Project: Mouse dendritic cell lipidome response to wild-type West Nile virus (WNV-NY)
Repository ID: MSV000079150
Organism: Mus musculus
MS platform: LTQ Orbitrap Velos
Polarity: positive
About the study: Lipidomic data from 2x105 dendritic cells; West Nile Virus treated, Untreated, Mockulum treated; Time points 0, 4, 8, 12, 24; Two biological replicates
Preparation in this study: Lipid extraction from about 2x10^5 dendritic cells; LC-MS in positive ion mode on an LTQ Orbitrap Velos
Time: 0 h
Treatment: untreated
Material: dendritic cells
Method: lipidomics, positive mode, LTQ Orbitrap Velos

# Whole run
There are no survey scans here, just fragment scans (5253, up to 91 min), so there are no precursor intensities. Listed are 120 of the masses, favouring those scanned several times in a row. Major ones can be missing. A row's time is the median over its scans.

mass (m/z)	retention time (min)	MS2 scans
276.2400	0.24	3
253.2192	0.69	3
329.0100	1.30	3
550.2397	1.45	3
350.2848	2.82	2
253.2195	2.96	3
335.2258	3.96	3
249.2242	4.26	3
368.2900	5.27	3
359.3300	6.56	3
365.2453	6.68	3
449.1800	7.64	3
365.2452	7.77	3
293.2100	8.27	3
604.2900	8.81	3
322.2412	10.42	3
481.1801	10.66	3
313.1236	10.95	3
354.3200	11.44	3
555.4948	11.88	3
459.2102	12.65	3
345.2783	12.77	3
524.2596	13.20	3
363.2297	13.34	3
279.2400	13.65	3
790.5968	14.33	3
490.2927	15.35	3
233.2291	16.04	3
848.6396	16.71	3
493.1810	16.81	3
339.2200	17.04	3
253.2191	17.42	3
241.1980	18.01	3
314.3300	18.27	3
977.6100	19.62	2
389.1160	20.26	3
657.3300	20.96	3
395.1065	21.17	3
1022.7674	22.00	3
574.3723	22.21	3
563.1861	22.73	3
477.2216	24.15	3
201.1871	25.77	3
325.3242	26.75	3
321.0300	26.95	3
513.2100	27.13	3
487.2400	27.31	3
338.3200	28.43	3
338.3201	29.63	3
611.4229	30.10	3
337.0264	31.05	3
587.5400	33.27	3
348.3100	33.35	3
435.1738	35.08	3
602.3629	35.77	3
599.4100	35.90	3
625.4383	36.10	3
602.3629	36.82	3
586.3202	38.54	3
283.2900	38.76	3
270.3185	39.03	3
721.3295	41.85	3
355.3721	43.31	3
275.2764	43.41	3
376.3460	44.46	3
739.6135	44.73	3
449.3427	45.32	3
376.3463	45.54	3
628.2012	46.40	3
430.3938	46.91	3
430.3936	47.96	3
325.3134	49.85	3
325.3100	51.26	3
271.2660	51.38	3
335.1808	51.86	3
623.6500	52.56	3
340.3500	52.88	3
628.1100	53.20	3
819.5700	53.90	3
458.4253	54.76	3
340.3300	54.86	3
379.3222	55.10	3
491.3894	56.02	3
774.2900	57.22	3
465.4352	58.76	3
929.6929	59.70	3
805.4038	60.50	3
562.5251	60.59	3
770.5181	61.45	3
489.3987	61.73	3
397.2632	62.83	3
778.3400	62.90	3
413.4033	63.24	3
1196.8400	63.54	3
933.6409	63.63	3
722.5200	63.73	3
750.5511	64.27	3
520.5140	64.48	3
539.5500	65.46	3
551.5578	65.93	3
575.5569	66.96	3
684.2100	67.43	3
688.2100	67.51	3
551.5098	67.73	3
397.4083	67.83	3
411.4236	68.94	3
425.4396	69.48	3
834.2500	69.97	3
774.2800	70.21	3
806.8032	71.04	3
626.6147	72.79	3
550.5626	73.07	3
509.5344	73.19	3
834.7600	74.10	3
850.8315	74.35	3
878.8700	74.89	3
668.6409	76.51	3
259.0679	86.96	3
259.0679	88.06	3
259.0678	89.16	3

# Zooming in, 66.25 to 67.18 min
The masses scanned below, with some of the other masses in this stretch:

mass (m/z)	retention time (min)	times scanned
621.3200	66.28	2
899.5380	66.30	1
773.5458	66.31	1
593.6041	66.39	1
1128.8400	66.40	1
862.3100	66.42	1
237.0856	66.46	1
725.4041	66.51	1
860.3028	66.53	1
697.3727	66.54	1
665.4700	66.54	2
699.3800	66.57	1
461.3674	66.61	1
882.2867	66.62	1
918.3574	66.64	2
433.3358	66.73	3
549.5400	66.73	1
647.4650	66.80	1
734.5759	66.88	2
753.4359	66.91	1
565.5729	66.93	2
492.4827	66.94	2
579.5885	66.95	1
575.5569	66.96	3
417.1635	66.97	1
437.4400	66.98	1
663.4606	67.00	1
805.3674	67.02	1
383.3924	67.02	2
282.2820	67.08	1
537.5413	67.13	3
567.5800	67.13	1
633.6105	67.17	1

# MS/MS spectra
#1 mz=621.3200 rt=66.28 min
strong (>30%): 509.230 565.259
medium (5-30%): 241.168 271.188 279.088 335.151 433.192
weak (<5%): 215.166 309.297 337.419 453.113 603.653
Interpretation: Likely formula C33H50O7P2 ([M+H]+, ion C33H51O7P2+). (p = 0.89). Likely class: Benzene and substituted derivatives. A better scan would help confirm this.
Peak formulas, by exact mass:
565.259 C29H43O7P2+ (C4H8 lost)
509.230 C26H39O6P2+
433.192 C20H35O6P2+
Possible structures for C33H50O7P2 [M+H]+ (probability):
CC(C)(C)c1ccc(OP2OCC3(CO2)COP(=O)(Oc2ccc(C(C)(C)C)cc2C(C)(C)C)OC3)c(C(C)(C)C)c1 0.29
CC(C)(C)c1ccc(OP2(=O)OCC3(CO2)COP(=O)(c2ccc(C(C)(C)C)cc2C(C)(C)C)OC3)c(C(C)(C)C)c1 (in silico) 0.03
not listed 0.68

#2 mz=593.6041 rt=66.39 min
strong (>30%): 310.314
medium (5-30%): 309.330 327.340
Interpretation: Likely CCCCCCCCCCCCCCCCCC(=O)NCCNC(=O)CCCCCCCCCCCCCCCCC or a close isomer (C38H76N2O2, [M+H]+). (p = 0.75). Likely class: Fatty Acyls.
Peak formulas, by exact mass:
327.340 C20H43N2O+
310.314 C20H40NO+
309.330 C20H41N2+

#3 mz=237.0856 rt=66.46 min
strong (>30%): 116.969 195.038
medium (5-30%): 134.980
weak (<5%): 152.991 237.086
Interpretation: Probably not a sample metabolite as such: calcium adduct ion, CaC8H21O3S+. (p = 0.93)

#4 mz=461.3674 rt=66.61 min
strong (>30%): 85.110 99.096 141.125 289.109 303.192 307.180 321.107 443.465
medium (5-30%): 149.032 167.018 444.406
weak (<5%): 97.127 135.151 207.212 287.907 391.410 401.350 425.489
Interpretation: Tentative composition C29H49O4+. A better scan would help confirm this. Much of the strong signal is not assigned to this ion.

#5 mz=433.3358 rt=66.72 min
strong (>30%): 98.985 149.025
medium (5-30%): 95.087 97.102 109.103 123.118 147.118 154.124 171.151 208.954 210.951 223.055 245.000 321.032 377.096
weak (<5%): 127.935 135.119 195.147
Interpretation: Fragments with one fitting formula: 147.118 C11H15+, 109.103 C8H13+, 97.102 C7H13+, 95.087 C7H11+.

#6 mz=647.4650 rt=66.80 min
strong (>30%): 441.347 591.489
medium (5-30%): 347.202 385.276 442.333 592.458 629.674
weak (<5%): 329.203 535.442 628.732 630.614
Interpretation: The ion is C42H64O3P+. A better scan would help confirm this.

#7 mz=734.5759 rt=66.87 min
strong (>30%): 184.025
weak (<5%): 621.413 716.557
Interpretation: Tentative composition C40H81NO8P+. (p = 0.85). Likely class: Glycerophospholipids.
Peak formulas, by exact mass:
184.025 C7H6NO5+

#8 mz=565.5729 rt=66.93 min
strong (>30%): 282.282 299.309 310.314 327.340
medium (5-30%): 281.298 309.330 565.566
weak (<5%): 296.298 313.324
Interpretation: Likely N-[2-(hexadecanoylamino)ethyl]octadecanamide, CCCCCCCCCCCCCCCCCC(=O)NCCNC(=O)CCCCCCCCCCCCCCC or a close isomer (C36H72N2O2, [M+H]+). (p = 0.73). Likely class: Fatty Acyls.
Peak formulas, by exact mass:
327.340 C20H43N2O+
310.314 C20H40NO+
309.330 C20H41N2+
299.309 C18H39N2O+
282.282 C18H36NO+
281.298 C18H37N2+

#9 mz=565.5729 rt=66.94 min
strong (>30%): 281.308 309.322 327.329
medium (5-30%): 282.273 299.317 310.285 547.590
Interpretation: Tentative composition C36H73N2O2+. A better scan would help confirm this.

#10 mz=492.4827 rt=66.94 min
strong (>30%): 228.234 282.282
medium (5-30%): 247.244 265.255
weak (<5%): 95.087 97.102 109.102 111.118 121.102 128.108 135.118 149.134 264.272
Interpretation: Likely formula C32H61NO2 ([M+H]+, ion C32H62NO2+). (p = 0.80). Likely class: Fatty Acyls.
Peak formulas, by exact mass:
282.282 C18H36NO+
265.255 C18H33O+
247.244 C18H31+
228.234 C14H30NO+
Possible structures for C32H61NO2 [M+H]+ (probability):
CCCCCCCCC=CCCCCCCCC(=O)NC(=O)CCCCCCCCCCCCC (in silico) 0.20
not listed 0.80

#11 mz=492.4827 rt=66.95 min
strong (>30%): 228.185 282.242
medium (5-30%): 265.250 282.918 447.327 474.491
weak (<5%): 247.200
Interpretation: The ion is C32H62NO2+. A better scan would help confirm this.

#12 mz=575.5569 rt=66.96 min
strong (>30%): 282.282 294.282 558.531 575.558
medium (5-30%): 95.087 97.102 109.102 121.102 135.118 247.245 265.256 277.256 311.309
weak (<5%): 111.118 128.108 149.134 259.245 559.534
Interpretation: Likely formula C37H70N2O2 ([M+H]+, ion C37H71N2O2+). (p = 0.97).
Peak formulas, by exact mass:
575.558 C37H71N2O2+ (precursor)
558.531 C37H68NO2+ (NH3 lost)
311.309 C19H39N2O+
294.282 C19H36NO+
282.282 C18H36NO+
277.256 C19H33O+
265.256 C18H33O+
247.245 C18H31+
149.134 C11H17+
135.118 C10H15+
121.102 C9H13+
111.118 C8H15+
109.102 C8H13+
97.102 C7H13+
95.087 C7H11+
Possible structures for C37H70N2O2 [M+H]+ (probability):
N-[[[(E)-octadec-9-enoyl]amino]methyl]octadec-9-enamide, CCCCCCCCC=CCCCCCCCC(=O)NCNC(=O)CCCCCCCC=CCCCCCCCC 0.43
not listed 0.57

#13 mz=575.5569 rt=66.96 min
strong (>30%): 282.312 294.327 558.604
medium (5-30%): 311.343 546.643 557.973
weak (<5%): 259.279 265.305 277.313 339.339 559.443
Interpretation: The ion is C37H71N2O2+. A better scan would help confirm this. Much of the strong signal is not assigned to this ion.

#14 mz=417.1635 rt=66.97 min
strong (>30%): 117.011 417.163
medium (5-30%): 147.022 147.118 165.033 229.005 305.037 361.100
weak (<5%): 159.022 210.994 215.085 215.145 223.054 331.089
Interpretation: [M+H]+ of C19H30O6P2; a weak lead is CC(C)(C)c1ccc(OP2OCC3(COP(O)OC3)CO2)c(C(C)(C)C)c1 or something close to it. (p = 0.52).
Peak formulas, by exact mass:
417.163 C19H31O6P2+ (precursor)
361.100 C15H23O6P2+ (C4H8 lost)
305.037 C11H15O6P2+
229.005 C5H11O6P2+
210.994 C5H9O5P2+
159.022 C6H8O3P+
147.118 C11H15+
147.022 C5H8O3P+
Possible structures for C19H30O6P2 [M+H]+ (probability):
CC(C)(C)c1ccc(OP2OCC3(COP(O)OC3)CO2)c(C(C)(C)C)c1 0.35
CC(C)(C)c1cccc(C(C)(C)C)c1OP1OCC2(COP(O)OC2)CO1 (in silico) 0.03
not listed 0.62

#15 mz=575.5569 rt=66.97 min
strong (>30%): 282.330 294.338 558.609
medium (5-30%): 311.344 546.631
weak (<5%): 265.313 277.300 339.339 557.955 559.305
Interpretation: The ion is C37H71N2O2+. A better scan would help confirm this. Much of the strong signal is not assigned to this ion.

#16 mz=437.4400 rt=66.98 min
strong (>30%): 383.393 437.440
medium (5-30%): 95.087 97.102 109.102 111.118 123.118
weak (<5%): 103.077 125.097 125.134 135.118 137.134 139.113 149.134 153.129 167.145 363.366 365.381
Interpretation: Tentative formulas, best first: C29H57O2+ 0.49. Fragments with one fitting formula: 137.134 C10H17+, 123.118 C9H15+, 111.118 C8H15+, 109.102 C8H13+, 97.102 C7H13+, 95.087 C7H11+.

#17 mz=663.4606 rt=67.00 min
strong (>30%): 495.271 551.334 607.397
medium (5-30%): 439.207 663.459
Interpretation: [M+H]+ of C42H63O4P, probably Tris(2,4-di-tert-butylphenyl)phosphate, CC(C)(C)c1ccc(OP(=O)(Oc2ccc(C(C)(C)C)cc2C(C)(C)C)Oc2ccc(C(C)(C)C)cc2C(C)(C)C)c(C(C)(C)C)c1. (p = 0.80). Likely class: Organic phosphoric acids and derivatives.
Peak formulas, by exact mass:
663.459 C42H64O4P+ (precursor)
607.397 C38H56O4P+ (C4H8 lost)
551.334 C34H48O4P+
495.271 C30H40O4P+
439.207 C26H32O4P+
Possible structures for C42H63O4P [M+H]+ (probability):
Tris(2,4-di-tert-butylphenyl)phosphate, CC(C)(C)c1ccc(OP(=O)(Oc2ccc(C(C)(C)C)cc2C(C)(C)C)Oc2ccc(C(C)(C)C)cc2C(C)(C)C)c(C(C)(C)C)c1 0.80
tris(3,5-ditert-butylphenyl) phosphate, CC(C)(C)c1cc(OP(=O)(Oc2cc(C(C)(C)C)cc(C(C)(C)C)c2)Oc2cc(C(C)(C)C)cc(C(C)(C)C)c2)cc(C(C)(C)C)c1 0.04
not listed 0.16

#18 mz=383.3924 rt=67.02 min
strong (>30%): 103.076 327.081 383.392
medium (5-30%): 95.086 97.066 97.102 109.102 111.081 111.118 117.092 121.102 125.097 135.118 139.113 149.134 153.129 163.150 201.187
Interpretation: Likely formula C25H50O2 ([M+H]+, ion C25H51O2+). (p = 0.87). Likely class: Fatty Acyls.
Peak formulas, by exact mass:
383.392 C25H51O2+ (precursor)
201.187 C12H25O2+
163.150 C12H19+
153.129 C10H17O+
149.134 C11H17+
139.113 C9H15O+
135.118 C10H15+
125.097 C8H13O+
121.102 C9H13+
117.092 C6H13O2+
111.118 C8H15+
111.081 C7H11O+
109.102 C8H13+
103.076 C5H11O2+
97.102 C7H13+
97.066 C6H9O+
95.086 C7H11+
Possible structures for C25H50O2 [M+H]+ (probability):
Methyl tetracosanoate, CCCCCCCCCCCCCCCCCCCCCCCC(=O)OC 0.38
not listed 0.62

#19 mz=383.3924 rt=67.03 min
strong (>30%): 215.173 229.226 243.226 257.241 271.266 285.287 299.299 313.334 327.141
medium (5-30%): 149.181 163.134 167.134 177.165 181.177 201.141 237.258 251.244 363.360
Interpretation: Tentative composition C25H51O2+. A better scan would help confirm this. Much of the strong signal is not assigned to this ion.

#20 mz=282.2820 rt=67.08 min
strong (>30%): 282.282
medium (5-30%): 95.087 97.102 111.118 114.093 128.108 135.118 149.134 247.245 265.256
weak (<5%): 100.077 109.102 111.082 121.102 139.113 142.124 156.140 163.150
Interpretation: The ion is C18H36NO+. (p = 1.00). Likely class: Fatty Acyls.
Peak formulas, by exact mass:
282.282 C18H36NO+ (precursor)
265.256 C18H33O+ (NH3 lost)
247.245 C18H31+ (H2O + NH3 lost)
156.140 C9H18NO+
149.134 C11H17+
142.124 C8H16NO+
139.113 C9H15O+
135.118 C10H15+
128.108 C7H14NO+
121.102 C9H13+
114.093 C6H12NO+
111.118 C8H15+
111.082 C7H11O+
109.102 C8H13+
100.077 C5H10NO+
97.102 C7H13+
95.087 C7H11+

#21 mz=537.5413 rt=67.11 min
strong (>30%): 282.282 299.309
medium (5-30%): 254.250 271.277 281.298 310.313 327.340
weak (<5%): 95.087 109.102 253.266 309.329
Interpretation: Likely formula C34H68N2O2 ([M+H]+, ion C34H69N2O2+). (p = 0.99). Likely class: Fatty Acyls.
Peak formulas, by exact mass:
327.340 C20H43N2O+
310.313 C20H40NO+
309.329 C20H41N2+
299.309 C18H39N2O+
282.282 C18H36NO+
281.298 C18H37N2+
271.277 C16H35N2O+
254.250 C16H32NO+
253.266 C16H33N2+
95.087 C7H11+

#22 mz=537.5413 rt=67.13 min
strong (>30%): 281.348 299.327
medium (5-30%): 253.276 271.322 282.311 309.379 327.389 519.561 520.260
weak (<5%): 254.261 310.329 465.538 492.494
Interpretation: The ion is C34H69N2O2+. A better scan would help confirm this. Much of the strong signal is not assigned to this ion.

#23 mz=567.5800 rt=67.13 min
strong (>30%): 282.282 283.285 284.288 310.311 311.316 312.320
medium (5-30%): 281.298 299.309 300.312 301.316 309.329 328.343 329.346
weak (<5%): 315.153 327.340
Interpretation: The ion is C36H73N2O2+. What was isolated is the M+2 isotope of that ion.

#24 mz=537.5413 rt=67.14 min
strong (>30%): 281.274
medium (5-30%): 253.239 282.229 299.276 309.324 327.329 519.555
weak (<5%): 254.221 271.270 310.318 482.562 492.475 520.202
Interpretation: The ion is C34H69N2O2+. A better scan would help confirm this.

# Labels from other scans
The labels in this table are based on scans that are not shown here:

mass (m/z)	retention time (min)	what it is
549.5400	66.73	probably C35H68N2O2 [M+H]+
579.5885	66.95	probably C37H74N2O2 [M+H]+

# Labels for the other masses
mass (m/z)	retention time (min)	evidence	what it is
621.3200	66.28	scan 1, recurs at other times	probably C33H50O7P2 [M+H]+ (perhaps background, or a peak's tail)
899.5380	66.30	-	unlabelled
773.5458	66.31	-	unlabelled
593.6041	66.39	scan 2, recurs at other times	likely CCCCCCCCCCCCCCCCCC(=O)NCCNC(=O)CCCCCCCCCCCCCCCCC or an isomer, C38H76N2O2 [M+H]+, usually a lab contaminant (perhaps background, or a peak's tail)
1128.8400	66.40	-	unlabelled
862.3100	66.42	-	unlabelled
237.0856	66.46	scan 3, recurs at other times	probably a calcium adduct ion (perhaps background, or a peak's tail)
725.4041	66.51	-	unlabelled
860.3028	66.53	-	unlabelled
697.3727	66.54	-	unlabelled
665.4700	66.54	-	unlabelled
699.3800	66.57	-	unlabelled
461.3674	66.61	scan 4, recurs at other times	tentatively C29H49O4+ (the spectrum may be mixed) (perhaps background, or a peak's tail)
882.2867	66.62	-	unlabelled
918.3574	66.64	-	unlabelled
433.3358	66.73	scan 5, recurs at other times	unlabelled (perhaps background, or a peak's tail)
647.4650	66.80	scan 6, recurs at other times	probably C42H64O3P+ (perhaps background, or a peak's tail)
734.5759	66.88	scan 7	tentatively C40H81NO8P+
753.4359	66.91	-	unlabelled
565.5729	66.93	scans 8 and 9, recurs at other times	likely N-[2-(hexadecanoylamino)ethyl]octadecanamide or an isomer, C36H72N2O2 [M+H]+, usually a lab contaminant (perhaps background, or a peak's tail)
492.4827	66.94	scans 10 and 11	probably C32H61NO2 [M+H]+
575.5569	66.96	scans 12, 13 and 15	probably C37H70N2O2 [M+H]+
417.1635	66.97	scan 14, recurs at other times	tentatively CC(C)(C)c1ccc(OP2OCC3(COP(O)OC3)CO2)c(C(C)(C)C)c1 or an isomer, C19H30O6P2 [M+H]+, usually a lab contaminant (perhaps background, or a peak's tail)
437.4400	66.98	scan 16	unlabelled
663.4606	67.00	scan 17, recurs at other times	likely Tris(2,4-di-tert-butylphenyl)phosphate, C42H63O4P [M+H]+, usually a lab contaminant (perhaps background, or a peak's tail)
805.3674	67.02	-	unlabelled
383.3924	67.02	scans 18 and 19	probably C25H50O2 [M+H]+
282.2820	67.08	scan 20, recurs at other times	C18H36NO+ (perhaps background, or a peak's tail)
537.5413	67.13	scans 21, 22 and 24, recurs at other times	probably C34H68N2O2 [M+H]+ (perhaps background, or a peak's tail)
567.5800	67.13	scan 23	perhaps an isotope peak of C36H73N2O2+
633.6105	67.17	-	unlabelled